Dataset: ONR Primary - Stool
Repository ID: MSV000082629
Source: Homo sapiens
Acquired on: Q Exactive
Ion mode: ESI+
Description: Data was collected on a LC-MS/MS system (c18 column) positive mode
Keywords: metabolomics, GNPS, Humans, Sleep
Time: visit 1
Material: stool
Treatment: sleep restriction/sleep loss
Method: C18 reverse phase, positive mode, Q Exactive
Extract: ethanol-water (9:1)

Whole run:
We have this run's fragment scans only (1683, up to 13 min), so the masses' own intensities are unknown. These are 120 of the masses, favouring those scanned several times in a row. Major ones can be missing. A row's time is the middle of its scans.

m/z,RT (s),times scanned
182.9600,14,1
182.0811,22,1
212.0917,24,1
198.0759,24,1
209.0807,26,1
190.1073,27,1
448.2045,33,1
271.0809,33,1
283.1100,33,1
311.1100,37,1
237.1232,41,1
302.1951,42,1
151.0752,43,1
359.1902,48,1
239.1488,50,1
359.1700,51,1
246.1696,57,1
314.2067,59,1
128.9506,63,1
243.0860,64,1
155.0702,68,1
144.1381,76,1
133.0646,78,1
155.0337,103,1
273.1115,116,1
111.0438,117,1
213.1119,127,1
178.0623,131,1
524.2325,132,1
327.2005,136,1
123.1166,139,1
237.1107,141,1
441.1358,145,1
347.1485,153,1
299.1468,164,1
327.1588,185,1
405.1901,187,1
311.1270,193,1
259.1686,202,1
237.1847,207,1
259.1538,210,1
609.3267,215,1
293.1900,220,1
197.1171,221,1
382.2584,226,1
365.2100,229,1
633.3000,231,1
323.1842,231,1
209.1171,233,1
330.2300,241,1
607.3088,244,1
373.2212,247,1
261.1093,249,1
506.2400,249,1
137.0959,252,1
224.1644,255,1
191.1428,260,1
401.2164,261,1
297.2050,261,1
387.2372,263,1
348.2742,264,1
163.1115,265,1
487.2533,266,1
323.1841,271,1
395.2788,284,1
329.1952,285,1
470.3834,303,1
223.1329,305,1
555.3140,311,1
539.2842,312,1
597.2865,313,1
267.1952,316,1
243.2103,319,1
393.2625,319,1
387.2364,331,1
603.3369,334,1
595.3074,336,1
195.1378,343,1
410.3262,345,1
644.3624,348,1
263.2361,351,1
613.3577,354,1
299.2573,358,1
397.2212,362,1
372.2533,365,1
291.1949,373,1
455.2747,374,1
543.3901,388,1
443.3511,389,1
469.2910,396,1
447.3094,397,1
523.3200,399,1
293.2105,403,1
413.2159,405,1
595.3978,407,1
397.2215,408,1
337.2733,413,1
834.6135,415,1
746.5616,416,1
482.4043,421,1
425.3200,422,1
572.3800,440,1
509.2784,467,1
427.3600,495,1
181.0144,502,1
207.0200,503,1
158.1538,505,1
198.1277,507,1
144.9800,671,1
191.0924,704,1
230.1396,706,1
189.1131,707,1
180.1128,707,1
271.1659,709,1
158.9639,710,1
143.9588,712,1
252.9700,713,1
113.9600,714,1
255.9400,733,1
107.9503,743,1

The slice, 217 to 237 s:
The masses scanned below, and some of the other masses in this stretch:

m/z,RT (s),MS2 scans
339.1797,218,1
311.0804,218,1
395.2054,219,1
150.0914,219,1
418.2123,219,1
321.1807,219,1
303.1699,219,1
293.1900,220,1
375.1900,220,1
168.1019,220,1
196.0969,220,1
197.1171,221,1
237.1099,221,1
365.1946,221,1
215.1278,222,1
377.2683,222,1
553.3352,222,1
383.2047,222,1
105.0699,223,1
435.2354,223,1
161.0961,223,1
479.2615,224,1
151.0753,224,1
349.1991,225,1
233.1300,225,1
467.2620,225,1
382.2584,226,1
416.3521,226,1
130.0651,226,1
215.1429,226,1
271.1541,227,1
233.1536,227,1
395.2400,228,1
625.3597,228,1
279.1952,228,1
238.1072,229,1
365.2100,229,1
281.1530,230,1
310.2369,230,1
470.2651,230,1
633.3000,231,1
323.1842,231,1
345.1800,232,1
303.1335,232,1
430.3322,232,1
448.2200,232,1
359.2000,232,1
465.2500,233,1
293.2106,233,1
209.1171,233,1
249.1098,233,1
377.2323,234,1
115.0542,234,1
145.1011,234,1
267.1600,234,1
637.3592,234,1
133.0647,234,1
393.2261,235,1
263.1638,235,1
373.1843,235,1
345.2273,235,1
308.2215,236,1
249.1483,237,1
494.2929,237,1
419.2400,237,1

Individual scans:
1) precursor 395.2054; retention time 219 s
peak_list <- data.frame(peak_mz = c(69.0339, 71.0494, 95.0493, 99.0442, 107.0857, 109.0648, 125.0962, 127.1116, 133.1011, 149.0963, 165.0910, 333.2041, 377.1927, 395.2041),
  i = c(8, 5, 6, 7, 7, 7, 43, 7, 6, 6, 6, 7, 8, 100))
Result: C21H31O7+ fits the precursor's mass; [M+H]+ of C21H30O7. Structure not assigned.
Assigned peaks:
- 69.0339 C4H5O+
- 71.0494 C4H7O+
- 95.0493 C6H7O+
- 99.0442 C5H7O2+
- 107.0857 C8H11+
- 109.0648 C7H9O+
- 125.0962 C8H13O+
- 127.1116 C8H15O+
- 133.1011 C10H13+
- 149.0963 C10H13O+
- 165.0910 C10H13O2+
- 395.2041 C21H31O7+ (precursor)

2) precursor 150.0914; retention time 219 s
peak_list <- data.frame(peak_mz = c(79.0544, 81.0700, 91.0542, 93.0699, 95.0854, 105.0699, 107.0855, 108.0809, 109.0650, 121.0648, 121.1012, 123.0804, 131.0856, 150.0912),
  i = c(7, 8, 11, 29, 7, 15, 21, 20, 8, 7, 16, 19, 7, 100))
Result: The ion is C9H12NO+. May be an in-source fragment. (p = 0.99).
Assigned peaks:
- 79.0544 C6H7+
- 81.0700 C6H9+
- 91.0542 C7H7+
- 93.0699 C7H9+
- 95.0854 C7H11+
- 105.0699 C8H9+
- 107.0855 C8H11+
- 108.0809 C7H10N+
- 109.0650 C7H9O+
- 121.0648 C8H9O+
- 123.0804 C8H11O+
- 150.0912 C9H12NO+ (precursor)

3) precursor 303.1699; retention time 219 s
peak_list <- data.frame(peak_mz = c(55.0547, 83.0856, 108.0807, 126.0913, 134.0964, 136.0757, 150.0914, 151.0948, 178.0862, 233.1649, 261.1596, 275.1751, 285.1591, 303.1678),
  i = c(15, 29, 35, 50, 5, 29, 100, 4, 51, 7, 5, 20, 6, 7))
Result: The ion is C17H23N2O3+. (p = 0.99).
Assigned peaks:
- 55.0547 C4H7+
- 83.0856 C6H11+
- 108.0807 C7H10N+
- 126.0913 C7H12NO+
- 134.0964 C9H12N+
- 136.0757 C8H10NO+
- 150.0914 C9H12NO+
- 178.0862 C10H12NO2+
- 233.1649 C14H21N2O+
- 261.1596 C15H21N2O2+
- 275.1751 C16H23N2O2+
- 285.1591 C17H21N2O2+
- 303.1678 C17H23N2O3+ (precursor)

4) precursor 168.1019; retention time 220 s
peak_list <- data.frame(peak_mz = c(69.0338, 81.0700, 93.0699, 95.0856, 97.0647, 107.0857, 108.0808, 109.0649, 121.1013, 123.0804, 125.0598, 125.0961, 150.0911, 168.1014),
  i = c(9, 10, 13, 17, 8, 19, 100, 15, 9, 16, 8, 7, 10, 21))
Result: The ion is C9H14NO2+. May be an in-source fragment. (p = 1.00).
Assigned peaks:
- 69.0338 C4H5O+
- 81.0700 C6H9+
- 93.0699 C7H9+
- 95.0856 C7H11+
- 97.0647 C6H9O+
- 107.0857 C8H11+
- 108.0808 C7H10N+
- 109.0649 C7H9O+
- 123.0804 C8H11O+
- 125.0598 C7H9O2+
- 125.0961 C8H13O+
- 150.0911 C9H12NO+
- 168.1014 C9H14NO2+ (precursor)

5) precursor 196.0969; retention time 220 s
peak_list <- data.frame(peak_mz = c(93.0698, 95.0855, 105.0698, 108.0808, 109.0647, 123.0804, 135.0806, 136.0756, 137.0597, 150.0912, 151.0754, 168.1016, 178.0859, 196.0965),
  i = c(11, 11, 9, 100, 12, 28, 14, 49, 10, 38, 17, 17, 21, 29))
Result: The ion is C10H14NO3+. (p = 0.99).
Assigned peaks:
- 93.0698 C7H9+
- 95.0855 C7H11+
- 105.0698 C8H9+
- 108.0808 C7H10N+
- 109.0647 C7H9O+
- 123.0804 C8H11O+
- 135.0806 C9H11O+
- 136.0756 C8H10NO+
- 137.0597 C8H9O2+
- 150.0912 C9H12NO+
- 151.0754 C9H11O2+
- 168.1016 C9H14NO2+
- 178.0859 C10H12NO2+
- 196.0965 C10H14NO3+ (precursor)

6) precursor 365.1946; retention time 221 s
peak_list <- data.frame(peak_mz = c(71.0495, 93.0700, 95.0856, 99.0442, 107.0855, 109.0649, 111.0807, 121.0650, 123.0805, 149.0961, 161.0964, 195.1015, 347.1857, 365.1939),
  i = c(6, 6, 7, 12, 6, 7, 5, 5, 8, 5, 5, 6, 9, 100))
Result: Ion formula probably C20H29O6+. (p = 0.83).
Assigned peaks:
- 71.0495 C4H7O+
- 93.0700 C7H9+
- 95.0856 C7H11+
- 99.0442 C5H7O2+
- 107.0855 C8H11+
- 109.0649 C7H9O+
- 111.0807 C7H11O+
- 121.0650 C8H9O+
- 123.0805 C8H11O+
- 149.0961 C10H13O+
- 161.0964 C11H13O+
- 195.1015 C11H15O3+
- 347.1857 C20H27O5+
- 365.1939 C20H29O6+ (precursor)

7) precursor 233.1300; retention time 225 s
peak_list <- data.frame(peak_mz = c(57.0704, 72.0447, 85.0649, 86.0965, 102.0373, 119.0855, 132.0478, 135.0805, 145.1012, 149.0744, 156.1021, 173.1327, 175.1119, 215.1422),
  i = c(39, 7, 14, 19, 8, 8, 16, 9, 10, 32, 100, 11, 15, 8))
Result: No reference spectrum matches. Formula: undetermined. Fragments with one fitting formula: 156.1021 C8H14NO2+, 145.1012 C11H13+, 135.0805 C9H11O+, 119.0855 C9H11+, 86.0965 C5H12N+, 85.0649 C5H9O+, 72.0447 C3H6NO+, 57.0704 C4H9+.

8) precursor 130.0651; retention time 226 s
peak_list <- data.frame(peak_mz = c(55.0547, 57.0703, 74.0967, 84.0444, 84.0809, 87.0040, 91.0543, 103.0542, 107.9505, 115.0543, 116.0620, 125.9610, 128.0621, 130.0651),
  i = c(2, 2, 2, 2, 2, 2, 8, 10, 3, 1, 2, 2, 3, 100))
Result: The ion is C9H8N+.

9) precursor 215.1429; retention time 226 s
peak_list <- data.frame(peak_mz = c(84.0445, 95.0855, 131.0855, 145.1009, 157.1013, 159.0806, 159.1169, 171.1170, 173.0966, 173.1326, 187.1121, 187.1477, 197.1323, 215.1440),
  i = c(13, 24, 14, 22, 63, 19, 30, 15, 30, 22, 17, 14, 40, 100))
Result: The ion is C15H19O+. (p = 1.00). Class: Prenol lipids.
Assigned peaks:
- 95.0855 C7H11+
- 131.0855 C10H11+
- 145.1009 C11H13+
- 157.1013 C12H13+
- 159.0806 C11H11O+
- 159.1169 C12H15+
- 171.1170 C13H15+
- 173.0966 C12H13O+
- 173.1326 C13H17+
- 187.1121 C13H15O+
- 187.1477 C14H19+
- 197.1323 C15H17+
- 215.1440 C15H19O+ (precursor)

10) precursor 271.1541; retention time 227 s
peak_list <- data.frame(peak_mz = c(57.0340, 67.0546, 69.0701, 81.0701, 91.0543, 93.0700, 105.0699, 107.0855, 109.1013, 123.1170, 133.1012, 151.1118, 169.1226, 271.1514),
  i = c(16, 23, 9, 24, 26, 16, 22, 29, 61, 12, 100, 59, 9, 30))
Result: The ion is C14H23O5+. (p = 0.99).
Assigned peaks:
- 57.0340 C3H5O+
- 67.0546 C5H7+
- 69.0701 C5H9+
- 81.0701 C6H9+
- 91.0543 C7H7+
- 93.0700 C7H9+
- 105.0699 C8H9+
- 107.0855 C8H11+
- 109.1013 C8H13+
- 123.1170 C9H15+
- 133.1012 C10H13+
- 151.1118 C10H15O+
- 169.1226 C10H17O2+
- 271.1514 C14H23O5+ (precursor)

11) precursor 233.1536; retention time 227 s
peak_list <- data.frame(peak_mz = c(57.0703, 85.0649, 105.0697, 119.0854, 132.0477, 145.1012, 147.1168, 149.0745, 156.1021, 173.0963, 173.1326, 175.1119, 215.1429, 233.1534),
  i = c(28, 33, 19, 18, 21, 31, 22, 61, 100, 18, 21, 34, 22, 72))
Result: The ion is C15H21O2+. A better scan would help confirm this. (p = 0.98).
Assigned peaks:
- 57.0703 C4H9+
- 85.0649 C5H9O+
- 105.0697 C8H9+
- 119.0854 C9H11+
- 145.1012 C11H13+
- 147.1168 C11H15+
- 173.0963 C12H13O+
- 173.1326 C13H17+
- 175.1119 C12H15O+
- 215.1429 C15H19O+
- 233.1534 C15H21O2+ (precursor)

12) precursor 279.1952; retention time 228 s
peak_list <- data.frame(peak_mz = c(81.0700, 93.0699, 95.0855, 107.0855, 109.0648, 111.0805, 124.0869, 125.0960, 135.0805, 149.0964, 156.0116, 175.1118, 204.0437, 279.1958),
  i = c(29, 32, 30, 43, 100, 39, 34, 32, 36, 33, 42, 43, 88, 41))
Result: The ion is C17H27O3+. (p = 0.99).
Assigned peaks:
- 81.0700 C6H9+
- 93.0699 C7H9+
- 95.0855 C7H11+
- 107.0855 C8H11+
- 109.0648 C7H9O+
- 111.0805 C7H11O+
- 125.0960 C8H13O+
- 135.0805 C9H11O+
- 149.0964 C10H13O+
- 175.1118 C12H15O+
- 279.1958 C17H27O3+ (precursor)

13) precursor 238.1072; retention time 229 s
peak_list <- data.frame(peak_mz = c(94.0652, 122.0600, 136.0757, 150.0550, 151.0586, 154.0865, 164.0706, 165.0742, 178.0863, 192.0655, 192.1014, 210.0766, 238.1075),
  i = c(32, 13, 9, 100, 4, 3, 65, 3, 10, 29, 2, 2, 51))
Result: The ion is C12H16NO4+. (p = 1.00).
Assigned peaks:
- 94.0652 C6H8N+
- 122.0600 C7H8NO+
- 136.0757 C8H10NO+
- 150.0550 C8H8NO2+
- 164.0706 C9H10NO2+
- 178.0863 C10H12NO2+
- 192.0655 C10H10NO3+
- 238.1075 C12H16NO4+ (precursor)

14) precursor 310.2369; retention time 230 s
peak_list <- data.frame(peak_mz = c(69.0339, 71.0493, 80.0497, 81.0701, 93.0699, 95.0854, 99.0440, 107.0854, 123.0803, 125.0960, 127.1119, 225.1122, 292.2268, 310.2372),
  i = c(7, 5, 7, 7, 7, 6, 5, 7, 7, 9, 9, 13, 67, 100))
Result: The ion is C18H32NO3+. (p = 0.99).
Assigned peaks:
- 69.0339 C4H5O+
- 71.0493 C4H7O+
- 80.0497 C5H6N+
- 81.0701 C6H9+
- 93.0699 C7H9+
- 95.0854 C7H11+
- 99.0440 C5H7O2+
- 107.0854 C8H11+
- 123.0803 C8H11O+
- 125.0960 C8H13O+
- 127.1119 C8H15O+
- 292.2268 C18H30NO2+
- 310.2372 C18H32NO3+ (precursor)

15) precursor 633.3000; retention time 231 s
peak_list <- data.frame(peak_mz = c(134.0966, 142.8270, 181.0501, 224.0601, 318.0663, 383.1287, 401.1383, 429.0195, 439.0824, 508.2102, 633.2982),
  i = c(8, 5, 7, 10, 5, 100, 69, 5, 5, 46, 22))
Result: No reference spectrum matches. Formula: undetermined. Fragments with one fitting formula: 134.0966 C9H12N+.

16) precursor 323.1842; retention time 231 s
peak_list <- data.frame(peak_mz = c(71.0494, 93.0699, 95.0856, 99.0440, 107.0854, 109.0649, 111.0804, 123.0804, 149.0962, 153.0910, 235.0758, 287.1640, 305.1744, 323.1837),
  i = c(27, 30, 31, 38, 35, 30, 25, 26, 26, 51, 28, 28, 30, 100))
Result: Ion formula probably C18H27O5+. A better scan would help confirm this. (p = 0.87).
Assigned peaks:
- 71.0494 C4H7O+
- 93.0699 C7H9+
- 95.0856 C7H11+
- 99.0440 C5H7O2+
- 107.0854 C8H11+
- 109.0649 C7H9O+
- 111.0804 C7H11O+
- 123.0804 C8H11O+
- 149.0962 C10H13O+
- 153.0910 C9H13O2+
- 287.1640 C18H23O3+
- 305.1744 C18H25O4+
- 323.1837 C18H27O5+ (precursor)

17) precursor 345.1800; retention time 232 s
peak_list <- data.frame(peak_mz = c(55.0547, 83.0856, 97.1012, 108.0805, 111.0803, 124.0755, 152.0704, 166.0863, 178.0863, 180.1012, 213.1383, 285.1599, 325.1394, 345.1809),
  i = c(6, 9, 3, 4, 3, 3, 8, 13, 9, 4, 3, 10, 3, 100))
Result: Ion formula probably C19H25N2O4+. (p = 0.67).
Assigned peaks:
- 55.0547 C4H7+
- 83.0856 C6H11+
- 97.1012 C7H13+
- 108.0805 C7H10N+
- 111.0803 C7H11O+
- 124.0755 C7H10NO+
- 152.0704 C8H10NO2+
- 166.0863 C9H12NO2+
- 178.0863 C10H12NO2+
- 180.1012 C10H14NO2+
- 213.1383 C14H17N2+
- 285.1599 C17H21N2O2+
- 345.1809 C19H25N2O4+ (precursor)
Ranked candidates for C19H24N2O4 [M+H]+:
- CC1=NC(=Cc2[nH]c(C)c(CCC(=O)O)c2C)C(C)=C1CCC(=O)O (0.26)
- something else (0.74)

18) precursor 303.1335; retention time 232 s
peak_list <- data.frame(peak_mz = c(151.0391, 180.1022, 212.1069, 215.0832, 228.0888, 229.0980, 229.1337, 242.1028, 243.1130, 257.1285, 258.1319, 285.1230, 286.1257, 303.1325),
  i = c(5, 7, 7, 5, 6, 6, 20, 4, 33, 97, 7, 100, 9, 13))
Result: C16H19N2O4+; most likely C16H18N2O4 as [M+H]+. No structure assigned. (p = 0.95).
Assigned peaks:
- 151.0391 C8H7O3+
- 180.1022 C10H14NO2+
- 212.1069 C14H14NO+
- 229.0980 C13H13N2O2+
- 229.1337 C14H17N2O+
- 243.1130 C14H15N2O2+
- 257.1285 C15H17N2O2+
- 285.1230 C16H17N2O3+
- 303.1325 C16H19N2O4+ (precursor)
Ranked candidates for C16H18N2O4 [M+H]+:
- C=CC1=C(C)C(=CC2=C(C)C(CCC(=O)O)C(=O)N2)NC1=O (0.32)
- C=CC1=C(C)C(=O)NC1=CC1=C(C)C(CCC(=O)O)C(=O)N1 (0.32)
- something else (0.36)

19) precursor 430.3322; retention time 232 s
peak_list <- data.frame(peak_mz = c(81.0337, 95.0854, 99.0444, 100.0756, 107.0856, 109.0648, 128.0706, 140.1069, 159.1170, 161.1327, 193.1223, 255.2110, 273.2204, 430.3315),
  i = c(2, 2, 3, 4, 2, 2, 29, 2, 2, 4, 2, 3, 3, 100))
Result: C27H44NO3+; most likely C27H43NO3 as [M+H]+. No structure assigned. (p = 0.89).
Assigned peaks:
- 81.0337 C5H5O+
- 95.0854 C7H11+
- 99.0444 C5H7O2+
- 100.0756 C5H10NO+
- 107.0856 C8H11+
- 109.0648 C7H9O+
- 128.0706 C6H10NO2+
- 140.1069 C8H14NO+
- 159.1170 C12H15+
- 161.1327 C12H17+
- 193.1223 C12H17O2+
- 255.2110 C19H27+
- 273.2204 C19H29O+
- 430.3315 C27H44NO3+ (precursor)

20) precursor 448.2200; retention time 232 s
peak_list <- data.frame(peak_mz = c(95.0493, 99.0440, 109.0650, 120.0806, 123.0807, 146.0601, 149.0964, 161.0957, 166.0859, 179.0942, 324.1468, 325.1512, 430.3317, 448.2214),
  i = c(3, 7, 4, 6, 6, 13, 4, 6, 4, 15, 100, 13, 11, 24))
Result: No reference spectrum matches. Formula: undetermined. Fragments with one fitting formula: 123.0807 C8H11O+, 120.0806 C8H10N+, 99.0440 C5H7O2+.

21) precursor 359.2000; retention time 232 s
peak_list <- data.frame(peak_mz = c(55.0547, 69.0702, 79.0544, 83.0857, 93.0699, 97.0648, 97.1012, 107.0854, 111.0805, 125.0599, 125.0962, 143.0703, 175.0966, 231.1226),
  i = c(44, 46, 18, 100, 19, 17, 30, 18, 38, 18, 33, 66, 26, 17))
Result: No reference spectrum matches. Formula candidates: C17H31N2O4S+ 0.33. Fragments with one fitting formula: 143.0703 C7H11O3+, 125.0962 C8H13O+, 125.0599 C7H9O2+, 111.0805 C7H11O+, 107.0854 C8H11+, 97.1012 C7H13+, 97.0648 C6H9O+, 93.0699 C7H9+, 83.0857 C6H11+, 79.0544 C6H7+, 69.0702 C5H9+, 55.0547 C4H7+.

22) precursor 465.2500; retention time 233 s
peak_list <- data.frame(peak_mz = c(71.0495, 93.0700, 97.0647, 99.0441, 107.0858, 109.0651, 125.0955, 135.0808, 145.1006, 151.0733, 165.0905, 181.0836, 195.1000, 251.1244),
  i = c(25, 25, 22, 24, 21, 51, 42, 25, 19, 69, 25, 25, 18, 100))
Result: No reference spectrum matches. Formula: undetermined. Fragments with one fitting formula: 145.1006 C11H13+, 135.0808 C9H11O+, 109.0651 C7H9O+, 107.0858 C8H11+, 99.0441 C5H7O2+, 97.0647 C6H9O+, 93.0700 C7H9+, 71.0495 C4H7O+.

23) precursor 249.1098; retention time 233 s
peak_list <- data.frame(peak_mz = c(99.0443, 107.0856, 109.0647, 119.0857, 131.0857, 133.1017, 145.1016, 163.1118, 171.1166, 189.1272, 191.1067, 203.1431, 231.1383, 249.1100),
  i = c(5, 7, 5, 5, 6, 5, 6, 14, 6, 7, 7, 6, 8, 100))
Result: C12H18NaO4+; most likely C12H18O4 as [M+Na]+. No structure assigned. (p = 0.80).
Assigned peaks:
- 99.0443 C5H7O2+
- 107.0856 C8H11+
- 109.0647 C7H9O+
- 119.0857 C9H11+
- 131.0857 C10H11+
- 133.1017 C10H13+
- 145.1016 C11H13+
- 163.1118 C11H15O+
- 191.1067 C12H15O2+
- 249.1100 C12H18NaO4+ (precursor)

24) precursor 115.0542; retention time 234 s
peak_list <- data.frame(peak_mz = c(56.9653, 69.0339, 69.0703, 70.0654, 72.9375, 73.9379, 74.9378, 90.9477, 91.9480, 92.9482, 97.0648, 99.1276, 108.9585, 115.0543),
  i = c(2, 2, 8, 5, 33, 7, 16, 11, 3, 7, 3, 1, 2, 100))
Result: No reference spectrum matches. Formula: undetermined.

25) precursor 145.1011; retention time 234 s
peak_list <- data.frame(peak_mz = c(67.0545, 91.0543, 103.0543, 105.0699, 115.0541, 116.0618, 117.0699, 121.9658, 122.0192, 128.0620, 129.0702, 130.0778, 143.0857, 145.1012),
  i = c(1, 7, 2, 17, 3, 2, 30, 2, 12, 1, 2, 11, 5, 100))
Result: The ion is C11H13+. (p = 1.00).
Assigned peaks:
- 67.0545 C5H7+
- 91.0543 C7H7+
- 103.0543 C8H7+
- 105.0699 C8H9+
- 115.0541 C9H7+
- 117.0699 C9H9+
- 129.0702 C10H9+
- 130.0778 C10H10+•
- 145.1012 C11H13+ (precursor)
Ranked candidates for C11H14O [M+H-H2O]+:
- 4-methyl-1,2,3,4-tetrahydronaphthalen-1-ol, CC1CCC(O)c2ccccc21 (0.07)
- 1-methyl-3,4-dihydro-2H-naphthalen-1-ol, CC1(O)CCCc2ccccc21 (0.07)
- 2,2-dimethyl-1,3-dihydroinden-1-ol, CC1(C)Cc2ccccc2C1O (0.03)
- something else (0.83)

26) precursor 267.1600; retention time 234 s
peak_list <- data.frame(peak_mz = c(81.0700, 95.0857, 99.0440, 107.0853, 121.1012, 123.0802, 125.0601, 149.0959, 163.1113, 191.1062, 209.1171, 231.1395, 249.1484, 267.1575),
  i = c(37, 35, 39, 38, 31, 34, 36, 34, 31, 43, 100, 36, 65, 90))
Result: The ion is C15H23O4+. (p = 1.00).
Assigned peaks:
- 81.0700 C6H9+
- 95.0857 C7H11+
- 99.0440 C5H7O2+
- 107.0853 C8H11+
- 121.1012 C9H13+
- 123.0802 C8H11O+
- 125.0601 C7H9O2+
- 149.0959 C10H13O+
- 163.1113 C11H15O+
- 191.1062 C12H15O2+
- 209.1171 C12H17O3+
- 249.1484 C15H21O3+
- 267.1575 C15H23O4+ (precursor)

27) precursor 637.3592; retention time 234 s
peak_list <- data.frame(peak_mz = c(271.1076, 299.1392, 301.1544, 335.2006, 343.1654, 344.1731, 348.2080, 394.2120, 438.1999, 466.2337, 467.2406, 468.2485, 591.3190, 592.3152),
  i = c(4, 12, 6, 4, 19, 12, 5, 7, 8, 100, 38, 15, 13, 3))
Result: Ion formula probably C35H49N4O7+. (p = 0.69).
Assigned peaks:
- 299.1392 C17H19N2O3+
- 301.1544 C17H21N2O3+
- 343.1654 C19H23N2O4+
- 344.1731 C19H24N2O4+•
- 394.2120 C23H28N3O3+
- 466.2337 C26H32N3O5+
- 467.2406 C26H33N3O5+•
- 468.2485 C26H34N3O5+

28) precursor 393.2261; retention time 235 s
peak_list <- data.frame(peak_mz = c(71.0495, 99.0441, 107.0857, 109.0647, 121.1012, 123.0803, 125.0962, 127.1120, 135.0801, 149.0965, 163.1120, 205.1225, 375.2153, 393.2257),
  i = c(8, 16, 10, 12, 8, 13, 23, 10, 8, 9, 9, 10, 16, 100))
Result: Ion formula probably C20H34NaO6+. (p = 0.78).
Assigned peaks:
- 71.0495 C4H7O+
- 99.0441 C5H7O2+
- 107.0857 C8H11+
- 109.0647 C7H9O+
- 121.1012 C9H13+
- 123.0803 C8H11O+
- 125.0962 C8H13O+
- 127.1120 C8H15O+
- 135.0801 C9H11O+
- 149.0965 C10H13O+
- 163.1120 C11H15O+
- 205.1225 C13H17O2+
- 375.2153 C20H32NaO5+
- 393.2257 C20H34NaO6+ (precursor)

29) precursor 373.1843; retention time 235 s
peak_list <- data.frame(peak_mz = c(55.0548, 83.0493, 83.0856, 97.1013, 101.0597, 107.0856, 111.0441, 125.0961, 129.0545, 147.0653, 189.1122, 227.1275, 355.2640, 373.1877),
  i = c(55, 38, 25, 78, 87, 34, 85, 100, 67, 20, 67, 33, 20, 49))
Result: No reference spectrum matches. Formula candidates: C18H29O8+ 0.45. Precursor loses C6H10O4 to 227.1275. Fragments with one fitting formula: 147.0653 C6H11O4+, 129.0545 C6H9O3+, 125.0961 C8H13O+, 111.0441 C6H7O2+, 107.0856 C8H11+, 101.0597 C5H9O2+, 97.1013 C7H13+, 83.0856 C6H11+, 83.0493 C5H7O+, 55.0548 C4H7+.

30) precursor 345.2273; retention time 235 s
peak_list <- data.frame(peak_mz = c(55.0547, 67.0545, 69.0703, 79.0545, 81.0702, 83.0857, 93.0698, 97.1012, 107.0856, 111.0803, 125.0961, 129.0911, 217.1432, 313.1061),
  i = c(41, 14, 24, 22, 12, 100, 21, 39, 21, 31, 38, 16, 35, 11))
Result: Ion formula probably C18H33O6+.
Assigned peaks:
- 55.0547 C4H7+
- 67.0545 C5H7+
- 69.0703 C5H9+
- 79.0545 C6H7+
- 81.0702 C6H9+
- 83.0857 C6H11+
- 93.0698 C7H9+
- 97.1012 C7H13+
- 107.0856 C8H11+
- 111.0803 C7H11O+
- 125.0961 C8H13O+
- 129.0911 C7H13O2+
- 217.1432 C11H21O4+

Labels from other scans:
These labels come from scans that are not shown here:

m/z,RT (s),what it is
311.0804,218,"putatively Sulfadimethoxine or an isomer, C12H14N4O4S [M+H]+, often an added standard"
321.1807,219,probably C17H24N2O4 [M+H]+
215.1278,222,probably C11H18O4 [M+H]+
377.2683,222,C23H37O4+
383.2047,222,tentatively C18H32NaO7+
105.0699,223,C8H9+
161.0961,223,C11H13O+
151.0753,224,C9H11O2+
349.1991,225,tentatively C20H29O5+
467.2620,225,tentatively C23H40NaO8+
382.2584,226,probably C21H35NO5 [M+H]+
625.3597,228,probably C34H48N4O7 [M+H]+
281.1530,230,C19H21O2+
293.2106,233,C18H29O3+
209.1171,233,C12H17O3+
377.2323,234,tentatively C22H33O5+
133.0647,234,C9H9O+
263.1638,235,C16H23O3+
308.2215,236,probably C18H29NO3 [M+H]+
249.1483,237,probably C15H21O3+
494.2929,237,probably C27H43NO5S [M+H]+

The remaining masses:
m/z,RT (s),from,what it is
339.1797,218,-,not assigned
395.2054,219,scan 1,probably C21H30O7 [M+H]+
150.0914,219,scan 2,C9H12NO+
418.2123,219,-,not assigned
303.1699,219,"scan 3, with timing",probably [M+H-H2O]+ of the molecule that gives 321.1807 (C17H24N2O4)
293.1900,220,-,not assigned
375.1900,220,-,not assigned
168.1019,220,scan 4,C9H14NO2+
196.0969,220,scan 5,C10H14NO3+
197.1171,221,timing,probably [M+H-H2O]+ of the molecule that gives 215.1278 (C11H18O4)
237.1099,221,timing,probably [M+Na]+ of the molecule that gives 215.1278 (C11H18O4)
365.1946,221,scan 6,tentatively C20H29O6+
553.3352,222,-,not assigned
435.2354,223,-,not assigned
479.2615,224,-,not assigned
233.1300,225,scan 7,not assigned
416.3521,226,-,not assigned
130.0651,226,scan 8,probably C9H8N+
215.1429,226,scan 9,C15H19O+
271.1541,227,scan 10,C14H23O5+
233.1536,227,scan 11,probably C15H21O2+
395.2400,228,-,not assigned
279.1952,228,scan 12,C17H27O3+
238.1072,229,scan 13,C12H16NO4+
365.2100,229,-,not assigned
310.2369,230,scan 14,C18H32NO3+
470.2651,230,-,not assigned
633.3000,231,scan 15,not assigned
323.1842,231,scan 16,tentatively C18H27O5+
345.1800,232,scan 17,tentatively C19H25N2O4+
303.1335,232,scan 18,probably C16H18N2O4 [M+H]+
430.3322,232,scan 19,probably C27H43NO3 [M+H]+
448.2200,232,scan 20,not assigned
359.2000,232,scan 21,not assigned
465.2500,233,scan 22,not assigned
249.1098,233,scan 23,probably C12H18O4 [M+Na]+
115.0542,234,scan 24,not assigned
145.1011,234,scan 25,C11H13+
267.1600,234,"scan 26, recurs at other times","C15H23O4+ (perhaps background, or a peak's tail)"
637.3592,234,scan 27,tentatively C35H49N4O7+
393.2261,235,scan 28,tentatively C20H34NaO6+
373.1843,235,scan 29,not assigned
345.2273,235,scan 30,tentatively C18H33O6+
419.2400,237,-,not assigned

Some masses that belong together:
- At 219 s, 2 masses probably come from one molecule, C17H24N2O4: 321.1807 [M+H]+ and 303.1699 [M+H-H2O]+.
- At 222 s, 3 masses probably come from one molecule, C11H18O4: 215.1278 [M+H]+, 237.1099 [M+Na]+ and 197.1171 [M+H-H2O]+.